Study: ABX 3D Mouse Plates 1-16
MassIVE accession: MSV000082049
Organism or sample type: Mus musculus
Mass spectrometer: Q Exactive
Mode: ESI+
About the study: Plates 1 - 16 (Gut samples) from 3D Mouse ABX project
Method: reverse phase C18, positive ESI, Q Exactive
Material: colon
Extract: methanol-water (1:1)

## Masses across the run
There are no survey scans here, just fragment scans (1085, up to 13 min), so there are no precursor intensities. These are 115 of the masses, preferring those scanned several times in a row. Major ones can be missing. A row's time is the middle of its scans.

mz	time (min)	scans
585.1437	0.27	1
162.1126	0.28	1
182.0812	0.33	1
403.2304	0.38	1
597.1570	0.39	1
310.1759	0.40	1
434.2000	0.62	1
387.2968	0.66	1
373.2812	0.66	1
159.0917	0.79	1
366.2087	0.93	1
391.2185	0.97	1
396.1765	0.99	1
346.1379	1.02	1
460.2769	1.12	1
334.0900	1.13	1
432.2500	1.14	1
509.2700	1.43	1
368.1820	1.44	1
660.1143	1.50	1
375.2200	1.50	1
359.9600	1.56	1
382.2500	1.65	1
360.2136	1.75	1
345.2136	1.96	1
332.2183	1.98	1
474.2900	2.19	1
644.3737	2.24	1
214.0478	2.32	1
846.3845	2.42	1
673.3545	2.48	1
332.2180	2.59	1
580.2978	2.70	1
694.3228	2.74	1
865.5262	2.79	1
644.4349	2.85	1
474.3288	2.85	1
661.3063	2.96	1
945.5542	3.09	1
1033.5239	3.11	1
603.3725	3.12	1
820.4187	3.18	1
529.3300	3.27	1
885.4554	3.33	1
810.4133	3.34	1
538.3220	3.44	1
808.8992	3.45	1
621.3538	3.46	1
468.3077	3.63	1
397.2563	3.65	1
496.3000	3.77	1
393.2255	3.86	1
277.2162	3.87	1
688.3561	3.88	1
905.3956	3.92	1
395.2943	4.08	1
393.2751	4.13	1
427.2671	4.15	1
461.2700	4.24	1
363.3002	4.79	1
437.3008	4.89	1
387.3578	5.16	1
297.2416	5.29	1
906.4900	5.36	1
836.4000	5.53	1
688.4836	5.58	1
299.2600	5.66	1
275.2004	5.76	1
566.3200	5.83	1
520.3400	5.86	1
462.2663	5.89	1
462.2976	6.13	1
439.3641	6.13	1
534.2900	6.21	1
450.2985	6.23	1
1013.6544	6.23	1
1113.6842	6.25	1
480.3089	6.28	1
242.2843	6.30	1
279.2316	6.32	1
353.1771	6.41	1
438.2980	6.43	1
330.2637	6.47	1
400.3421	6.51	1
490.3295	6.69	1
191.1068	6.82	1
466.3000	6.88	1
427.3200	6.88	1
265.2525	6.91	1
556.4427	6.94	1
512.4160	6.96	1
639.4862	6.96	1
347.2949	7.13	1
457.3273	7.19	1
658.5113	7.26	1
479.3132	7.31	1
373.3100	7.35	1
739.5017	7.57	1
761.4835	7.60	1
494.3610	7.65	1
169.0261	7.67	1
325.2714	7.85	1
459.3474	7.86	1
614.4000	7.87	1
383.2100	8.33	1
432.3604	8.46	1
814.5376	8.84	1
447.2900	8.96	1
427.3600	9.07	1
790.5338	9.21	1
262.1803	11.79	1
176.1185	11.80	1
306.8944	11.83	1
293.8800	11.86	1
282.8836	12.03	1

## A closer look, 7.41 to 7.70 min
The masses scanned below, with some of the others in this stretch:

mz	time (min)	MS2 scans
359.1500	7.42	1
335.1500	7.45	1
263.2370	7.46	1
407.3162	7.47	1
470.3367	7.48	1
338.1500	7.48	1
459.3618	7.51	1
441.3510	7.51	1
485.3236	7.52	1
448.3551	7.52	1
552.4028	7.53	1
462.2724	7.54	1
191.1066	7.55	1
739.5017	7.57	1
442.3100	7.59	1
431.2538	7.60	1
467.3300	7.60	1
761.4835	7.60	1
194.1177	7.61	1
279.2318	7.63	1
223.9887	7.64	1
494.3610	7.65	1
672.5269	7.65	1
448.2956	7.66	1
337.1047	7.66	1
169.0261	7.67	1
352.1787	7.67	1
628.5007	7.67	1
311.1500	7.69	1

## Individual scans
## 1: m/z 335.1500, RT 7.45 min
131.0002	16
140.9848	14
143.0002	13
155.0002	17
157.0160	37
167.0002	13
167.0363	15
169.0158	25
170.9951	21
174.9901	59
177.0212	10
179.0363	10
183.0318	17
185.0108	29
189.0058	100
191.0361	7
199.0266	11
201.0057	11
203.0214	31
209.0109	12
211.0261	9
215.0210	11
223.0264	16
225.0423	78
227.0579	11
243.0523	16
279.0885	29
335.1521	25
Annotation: Reads as nickel adduct ion (NiC16H27N3O+). Estimated probability 0.84.

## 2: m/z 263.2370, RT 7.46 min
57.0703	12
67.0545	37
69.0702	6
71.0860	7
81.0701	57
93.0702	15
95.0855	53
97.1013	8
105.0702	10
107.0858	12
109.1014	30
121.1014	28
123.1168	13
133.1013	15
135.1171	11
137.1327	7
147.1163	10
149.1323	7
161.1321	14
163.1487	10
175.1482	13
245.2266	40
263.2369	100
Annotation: Ion formula C18H31O+; adduct and structure open. Estimated probability 1.00. Class: Fatty Acyls.
Peak formulas, by exact mass:
- 263.2369 precursor
- 245.2266 C18H29+ (loss of H2O)
- 175.1482 C13H19+ (loss of C5H12O)
- 163.1487 C12H19+
- 161.1321 C12H17+
- 149.1323 C11H17+
- 147.1163 C11H15+
- 137.1327 C10H17+
- 135.1171 C10H15+
- 133.1013 C10H13+
- 123.1168 C9H15+
- 121.1014 C9H13+
- 109.1014 C8H13+
- 107.0858 C8H11+
- 105.0702 C8H9+
- 97.1013 C7H13+
- 95.0855 C7H11+
- 93.0702 C7H9+
- 81.0701 C6H9+
- 71.0860 C5H11+
- 69.0702 C5H9+
- 67.0545 C5H7+
- 57.0703 C4H9+

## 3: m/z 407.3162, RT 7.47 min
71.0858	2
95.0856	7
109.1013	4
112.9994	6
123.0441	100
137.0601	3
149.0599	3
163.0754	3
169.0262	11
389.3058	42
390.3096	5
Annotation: Likely formula C25H42O4 ([M+H]+, ion C25H43O4+). Estimated probability 0.99.
Possible structures for C25H42O4 [M+H]+ (probability):
- O=C(O)CCCCCCCCCCCCCCCCCCc1cc(O)cc(O)c1 (in silico) (0.11)
- something else (0.89)
Peak formulas, by exact mass:
- 389.3058 C25H41O3+ (loss of H2O)
- 123.0441 C7H7O2+
- 109.1013 C8H13+
- 95.0856 C7H11+

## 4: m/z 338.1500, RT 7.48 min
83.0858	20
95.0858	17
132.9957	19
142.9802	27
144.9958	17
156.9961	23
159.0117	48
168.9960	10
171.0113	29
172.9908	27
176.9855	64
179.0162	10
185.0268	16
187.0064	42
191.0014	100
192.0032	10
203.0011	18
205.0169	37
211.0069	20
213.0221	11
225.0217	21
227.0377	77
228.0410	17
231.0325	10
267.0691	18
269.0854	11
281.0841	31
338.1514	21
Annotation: Low-mass fragments fit 95.0858 C7H11+, 83.0858 C6H11+.

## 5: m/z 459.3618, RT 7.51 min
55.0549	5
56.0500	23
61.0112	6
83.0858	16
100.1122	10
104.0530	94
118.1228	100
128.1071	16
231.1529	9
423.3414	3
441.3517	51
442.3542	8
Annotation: Likely formula C25H50N2O3S ([M+H]+, ion C25H51N2O3S+). Estimated probability 0.86. Class: Carboxylic acids and derivatives.
Possible structures for C25H50N2O3S [M+H]+ (probability):
- CCCCCCCCCCCCCC(=O)NC(CCSC)C(=O)NC(CO)CC(C)C (in silico) (0.10)
- something else (0.90)
Peak formulas, by exact mass:
- 441.3517 C25H49N2O2S+ (loss of H2O)
- 231.1529 C11H23N2OS+
- 128.1071 C7H14NO+
- 118.1228 C6H16NO+
- 104.0530 C4H10NS+
- 100.1122 C6H14N+
- 83.0858 C6H11+
- 61.0112 C2H5S+
- 56.0500 C3H6N+
- 55.0549 C4H7+

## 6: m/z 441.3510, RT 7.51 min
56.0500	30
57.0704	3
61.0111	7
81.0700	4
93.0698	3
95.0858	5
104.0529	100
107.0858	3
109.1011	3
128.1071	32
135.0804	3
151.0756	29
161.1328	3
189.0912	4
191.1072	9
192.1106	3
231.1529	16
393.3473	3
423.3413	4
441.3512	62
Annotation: Elutes with scan 5, and together they fit one molecule, C25H50N2O3S, as [M+H]+ there and [M+H-H2O]+ here. So this ion is probably C25H49N2O2S+.
Peak formulas, by exact mass:
- 441.3512 precursor
- 231.1529 C11H23N2OS+
- 191.1072 C12H15O2+
- 189.0912 C12H13O2+
- 151.0756 C9H11O2+
- 128.1071 C7H14NO+
- 104.0529 C4H10NS+
- 95.0858 C7H11+
- 61.0111 C2H5S+
- 56.0500 C3H6N+

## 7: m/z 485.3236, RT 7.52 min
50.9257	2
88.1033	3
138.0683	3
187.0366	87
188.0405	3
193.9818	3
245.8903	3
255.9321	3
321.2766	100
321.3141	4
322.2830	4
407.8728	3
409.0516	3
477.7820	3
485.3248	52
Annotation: Best ion formula, uncertain: C28H46NaO5+. Estimated probability 0.63.
Peak formulas, by exact mass:
- 485.3248 precursor
- 321.2766 C19H38NaO2+
- 187.0366 C9H8NaO3+

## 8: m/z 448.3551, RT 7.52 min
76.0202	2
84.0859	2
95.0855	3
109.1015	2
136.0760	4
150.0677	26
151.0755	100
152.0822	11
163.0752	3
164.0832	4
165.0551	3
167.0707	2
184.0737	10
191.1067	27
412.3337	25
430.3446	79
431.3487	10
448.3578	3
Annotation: Neutral losses: H2O to 430.3446, 2 H2O to 412.3337. Candidate ion formulas, none certain: C24H51NO4P+, score 0.60; C26H46N3O3+, score 0.11. The first would be C24H50NO4P as [M+H]+. Assuming C24H51NO4P+: fragments: 430.3446 C24H49NO3P+, 184.0737 C5H15NO4P+, 136.0760 C8H10NO+.

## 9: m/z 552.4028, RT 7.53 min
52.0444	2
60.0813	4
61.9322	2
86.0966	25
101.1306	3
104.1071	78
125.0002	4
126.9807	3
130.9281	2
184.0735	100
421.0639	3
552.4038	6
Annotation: Fragments are those of a lysophosphatidylcholine. Mass fits LPC 20:0, C28H58NO7P, as [M+H]+. The spectrum gives chain length, not branching or attachment site.
Peak formulas, by exact mass:
- 552.4038 precursor
- 184.0735 C5H15NO4P+
- 104.1071 C5H14NO+
- 86.0966 C5H12N+

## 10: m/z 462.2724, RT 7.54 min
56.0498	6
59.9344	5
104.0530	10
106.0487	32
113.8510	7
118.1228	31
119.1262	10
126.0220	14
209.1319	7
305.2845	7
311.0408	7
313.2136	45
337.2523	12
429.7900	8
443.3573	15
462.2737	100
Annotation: Low-mass fragments fit 118.1228 C6H16NO+, 56.0498 C3H6N+.

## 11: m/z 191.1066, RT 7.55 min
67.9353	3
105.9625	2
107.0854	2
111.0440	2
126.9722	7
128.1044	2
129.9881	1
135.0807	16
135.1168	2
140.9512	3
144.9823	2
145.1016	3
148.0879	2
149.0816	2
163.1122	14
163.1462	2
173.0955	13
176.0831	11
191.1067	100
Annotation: Ion formula C12H15O2+; adduct and structure open. Estimated probability 0.97.
Peak formulas, by exact mass:
- 191.1067 precursor
- 176.0831 C11H12O2+•
- 173.0955 C12H13O+ (loss of H2O)
- 163.1122 C11H15O+ (loss of CO)
- 148.0879 C10H12O+•
- 145.1016 C11H13+ (loss of CH2O2)
- 135.1168 C10H15+ (loss of C2O2)
- 135.0807 C9H11O+ (loss of C3H4O)
- 111.0440 C6H7O2+ (loss of C6H8)
- 107.0854 C8H11+ (loss of C4H4O2)

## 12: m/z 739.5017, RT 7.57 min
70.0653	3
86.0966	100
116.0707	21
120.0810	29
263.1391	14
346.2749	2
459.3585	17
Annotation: Likely formula C42H66N4O7 ([M+H]+, ion C42H67N4O7+). Estimated probability 0.92. Class: Carboxylic acids and derivatives.
Possible structures for C42H66N4O7 [M+H]+ (probability):
- CCCCCC=CCC=CCCCCCCCC(=O)NC(C(=O)NC(C(=O)NC(Cc1ccccc1)C(=O)N1CCCC1C(=O)O)C(C)CC)C(C)O (in silico) (0.18)
- something else (0.82)
Peak formulas, by exact mass:
- 459.3585 C28H47N2O3+
- 263.1391 C14H19N2O3+
- 120.0810 C8H10N+
- 116.0707 C5H10NO2+
- 86.0966 C5H12N+

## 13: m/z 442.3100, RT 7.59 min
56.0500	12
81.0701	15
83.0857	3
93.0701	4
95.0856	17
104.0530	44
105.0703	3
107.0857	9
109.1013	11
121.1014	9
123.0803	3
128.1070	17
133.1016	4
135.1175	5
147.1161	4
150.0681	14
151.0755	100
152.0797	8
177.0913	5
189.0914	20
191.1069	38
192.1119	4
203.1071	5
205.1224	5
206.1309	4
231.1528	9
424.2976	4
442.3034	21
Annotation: Best ion formula, uncertain: C23H44N3O3S+. This ion alone may not settle the call. Estimated probability 0.53.
Peak formulas, by exact mass:
- 231.1528 C11H23N2OS+
- 205.1224 C13H17O2+
- 203.1071 C13H15O2+
- 191.1069 C12H15O2+
- 189.0914 C12H13O2+
- 177.0913 C11H13O2+
- 151.0755 C9H11O2+
- 150.0681 C9H10O2+•
- 135.1175 C10H15+
- 128.1070 C7H14NO+
- 121.1014 C9H13+
- 109.1013 C8H13+
- 107.0857 C8H11+
- 104.0530 C4H10NS+
- 95.0856 C7H11+
- 81.0701 C6H9+
- 56.0500 C3H6N+

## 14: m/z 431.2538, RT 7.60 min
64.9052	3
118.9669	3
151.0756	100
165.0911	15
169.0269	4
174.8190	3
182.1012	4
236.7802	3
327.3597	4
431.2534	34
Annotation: Best ion formula, uncertain: C24H35N2O5+. Estimated probability 0.61.
Possible structures for C24H34N2O5 [M+H]+ (probability):
- COc1ccc(CCN(C)CCCNC(=O)Cc2ccc(OC)c(OC)c2)cc1OC (0.05)
- COc1ccc(CN2CCN(Cc3ccc(OC)c(OC)c3)C(CCO)C2)cc1OC (in silico) (0.05)
- something else (0.90)
Peak formulas, by exact mass:
- 431.2534 precursor
- 165.0911 C10H13O2+
- 151.0756 C9H11O2+

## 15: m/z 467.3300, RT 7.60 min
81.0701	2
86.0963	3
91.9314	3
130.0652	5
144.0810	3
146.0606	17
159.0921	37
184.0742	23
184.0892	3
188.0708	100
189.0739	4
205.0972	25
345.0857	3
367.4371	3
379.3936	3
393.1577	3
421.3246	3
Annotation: A weak lead: FA 18:2 amide of tryptophan, C29H42N2O3, [M+H]+. Estimated probability 0.68.
Peak formulas, by exact mass:
- 205.0972 C11H13N2O2+
- 188.0708 C11H10NO2+
- 159.0921 C10H11N2+
- 146.0606 C9H8NO+
- 130.0652 C9H8N+

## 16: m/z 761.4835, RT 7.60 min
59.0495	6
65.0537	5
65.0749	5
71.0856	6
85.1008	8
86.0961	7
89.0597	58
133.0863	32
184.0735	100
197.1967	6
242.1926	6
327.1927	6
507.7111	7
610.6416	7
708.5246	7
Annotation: Elutes with scan 12, and together they fit one molecule, C42H66N4O7, as [M+H]+ there and [M+Na]+ here. Going by this scan only: Low-mass fragments fit 133.0863 C6H13O3+, 89.0597 C4H9O2+, 86.0961 C5H12N+, 85.1008 C6H13+, 71.0856 C5H11+, 59.0495 C3H7O+. Often a marker: 133.0863 (polyethylene glycol unit), 89.0597 (polyethylene glycol unit); isomers are possible.

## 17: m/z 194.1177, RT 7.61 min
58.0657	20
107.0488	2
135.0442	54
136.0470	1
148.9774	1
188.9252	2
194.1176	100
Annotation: [M]+ of C11H16NO2; best candidate, uncertain: (4-carboxyphenyl)methyl-trimethylazanium, C[N+](C)(C)Cc1ccc(C(=O)O)cc1. Estimated probability 0.58.
Possible structures for C11H16NO2 [M]+ (probability):
- (4-carboxyphenyl)methyl-trimethylazanium, C[N+](C)(C)Cc1ccc(C(=O)O)cc1 (0.58)
- (3-carboxyphenyl)methyl-trimethylazanium, C[N+](C)(C)Cc1cccc(C(=O)O)c1 (0.06)
- something else (0.36)
Peak formulas, by exact mass:
- 194.1176 precursor
- 135.0442 C8H7O2+ (loss of C3H9N)
- 58.0657 C3H8N+

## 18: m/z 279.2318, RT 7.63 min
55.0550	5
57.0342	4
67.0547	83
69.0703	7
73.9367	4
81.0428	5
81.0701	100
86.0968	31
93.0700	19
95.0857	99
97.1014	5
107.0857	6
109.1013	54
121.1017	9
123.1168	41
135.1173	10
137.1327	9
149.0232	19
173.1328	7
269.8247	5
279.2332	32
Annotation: Low-mass fragments fit 137.1327 C10H17+, 135.1173 C10H15+, 123.1168 C9H15+, 121.1017 C9H13+, 109.1013 C8H13+, 107.0857 C8H11+, 95.0857 C7H11+, 93.0700 C7H9+, 86.0968 C5H12N+, 81.0701 C6H9+, 69.0703 C5H9+, 67.0547 C5H7+. Often a marker: 86.0968 (leucine or isoleucine immonium); isomers are possible.

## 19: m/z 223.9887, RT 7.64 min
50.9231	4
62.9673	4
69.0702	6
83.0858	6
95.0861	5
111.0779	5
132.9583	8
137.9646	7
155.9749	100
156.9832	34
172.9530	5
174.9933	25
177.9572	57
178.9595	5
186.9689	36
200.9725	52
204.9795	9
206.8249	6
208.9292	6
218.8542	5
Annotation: Reads as inorganic or metal-containing ion. Estimated probability 0.80.

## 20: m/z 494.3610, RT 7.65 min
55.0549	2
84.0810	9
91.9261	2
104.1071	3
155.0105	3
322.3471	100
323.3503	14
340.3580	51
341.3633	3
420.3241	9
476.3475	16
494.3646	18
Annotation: LPE O-20:1, C25H52NO6P, [M+H]+ (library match). Compound class: ether lysophosphatidylethanolamine.
Peak formulas, by exact mass:
- 494.3646 precursor
- 420.3241 C22H47NO4P+ (loss of C3H6O2)
- 340.3580 C22H46NO+
- 322.3471 C22H44N+
- 155.0105 C3H8O5P+

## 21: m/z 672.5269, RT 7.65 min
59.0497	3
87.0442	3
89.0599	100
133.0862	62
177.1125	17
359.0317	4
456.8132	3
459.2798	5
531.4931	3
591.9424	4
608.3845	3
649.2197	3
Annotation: Likely formula C34H70O11 ([M+NH4]+, ion C34H74NO11+). Estimated probability 0.91. Class: Organooxygen compounds.
Possible structures for C34H70O11 [M+NH4]+ (probability):
- CCCCCCCCCCCCCCOCCOCCOCCOCCOCCOCCOCCOCCOCCOCCO (0.28)
- CCCCCCCCCCCCC(C)OCCOCCOCCOCCOCCOCCOCCOCCOCCOCCO (in silico) (0.05)
- something else (0.67)
Peak formulas, by exact mass:
- 459.2798 C20H43O11+
- 177.1125 C8H17O4+
- 133.0862 C6H13O3+
- 89.0599 C4H9O2+

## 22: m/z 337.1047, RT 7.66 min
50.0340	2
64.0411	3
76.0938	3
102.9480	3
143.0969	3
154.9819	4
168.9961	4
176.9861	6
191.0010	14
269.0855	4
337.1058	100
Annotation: Best ion formula, uncertain: C18H18NaO5+. A better scan would help confirm this.

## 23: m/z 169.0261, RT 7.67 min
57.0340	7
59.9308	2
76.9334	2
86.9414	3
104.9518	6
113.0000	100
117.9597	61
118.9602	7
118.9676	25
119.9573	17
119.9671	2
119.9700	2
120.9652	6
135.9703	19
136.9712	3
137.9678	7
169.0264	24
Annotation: Ion formula C4H10O5P+; adduct and structure open. A better scan would help confirm this.

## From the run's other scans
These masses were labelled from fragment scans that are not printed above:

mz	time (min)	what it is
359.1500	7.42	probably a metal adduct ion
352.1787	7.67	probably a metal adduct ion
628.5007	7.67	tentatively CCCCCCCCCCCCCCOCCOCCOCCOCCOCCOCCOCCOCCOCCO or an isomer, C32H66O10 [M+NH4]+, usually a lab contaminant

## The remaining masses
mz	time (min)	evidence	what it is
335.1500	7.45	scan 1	probably a nickel adduct ion
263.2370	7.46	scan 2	C18H31O+
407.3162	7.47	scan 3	probably C25H42O4 [M+H]+
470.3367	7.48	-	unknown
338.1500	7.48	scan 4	unknown
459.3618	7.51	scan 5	probably C25H50N2O3S [M+H]+
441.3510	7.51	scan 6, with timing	probably [M+H-H2O]+ of the molecule that gives 459.3618 (C25H50N2O3S)
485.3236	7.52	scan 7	tentatively C28H46NaO5+
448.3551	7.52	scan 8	unknown
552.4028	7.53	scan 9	LPC 20:0, C28H58NO7P [M+H]+
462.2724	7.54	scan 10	unknown
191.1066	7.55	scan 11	C12H15O2+
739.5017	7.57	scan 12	probably C42H66N4O7 [M+H]+
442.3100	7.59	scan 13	tentatively C23H44N3O3S+
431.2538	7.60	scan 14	tentatively C24H35N2O5+
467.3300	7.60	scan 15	tentatively FA 18:2 amide of tryptophan, C29H42N2O3 [M+H]+
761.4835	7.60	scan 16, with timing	probably [M+Na]+ of the molecule that gives 739.5017 (C42H66N4O7)
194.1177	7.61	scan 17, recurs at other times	tentatively (4-carboxyphenyl)methyl-trimethylazanium, C11H16NO2 [M]+, usually a lab contaminant (perhaps background, or a peak's tail)
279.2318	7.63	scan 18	unknown
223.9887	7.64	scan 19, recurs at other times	probably an inorganic or metal-containing ion (perhaps background, or a peak's tail)
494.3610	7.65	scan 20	putatively LPE O-20:1, C25H52NO6P [M+H]+
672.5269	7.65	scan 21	probably C34H70O11 [M+NH4]+, in a PEG-type series, so probably a contaminant
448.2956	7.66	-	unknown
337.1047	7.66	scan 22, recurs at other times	tentatively C18H18NaO5+ (perhaps background, or a peak's tail)
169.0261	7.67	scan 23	probably C4H10O5P+
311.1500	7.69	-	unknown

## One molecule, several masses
- At 7.51 min, 2 masses probably come from one molecule, C25H50N2O3S: 459.3618 [M+H]+ and 441.3510 [M+H-H2O]+.
- At 7.57 min, 2 masses probably come from one molecule, C42H66N4O7: 739.5017 [M+H]+ and 761.4835 [M+Na]+.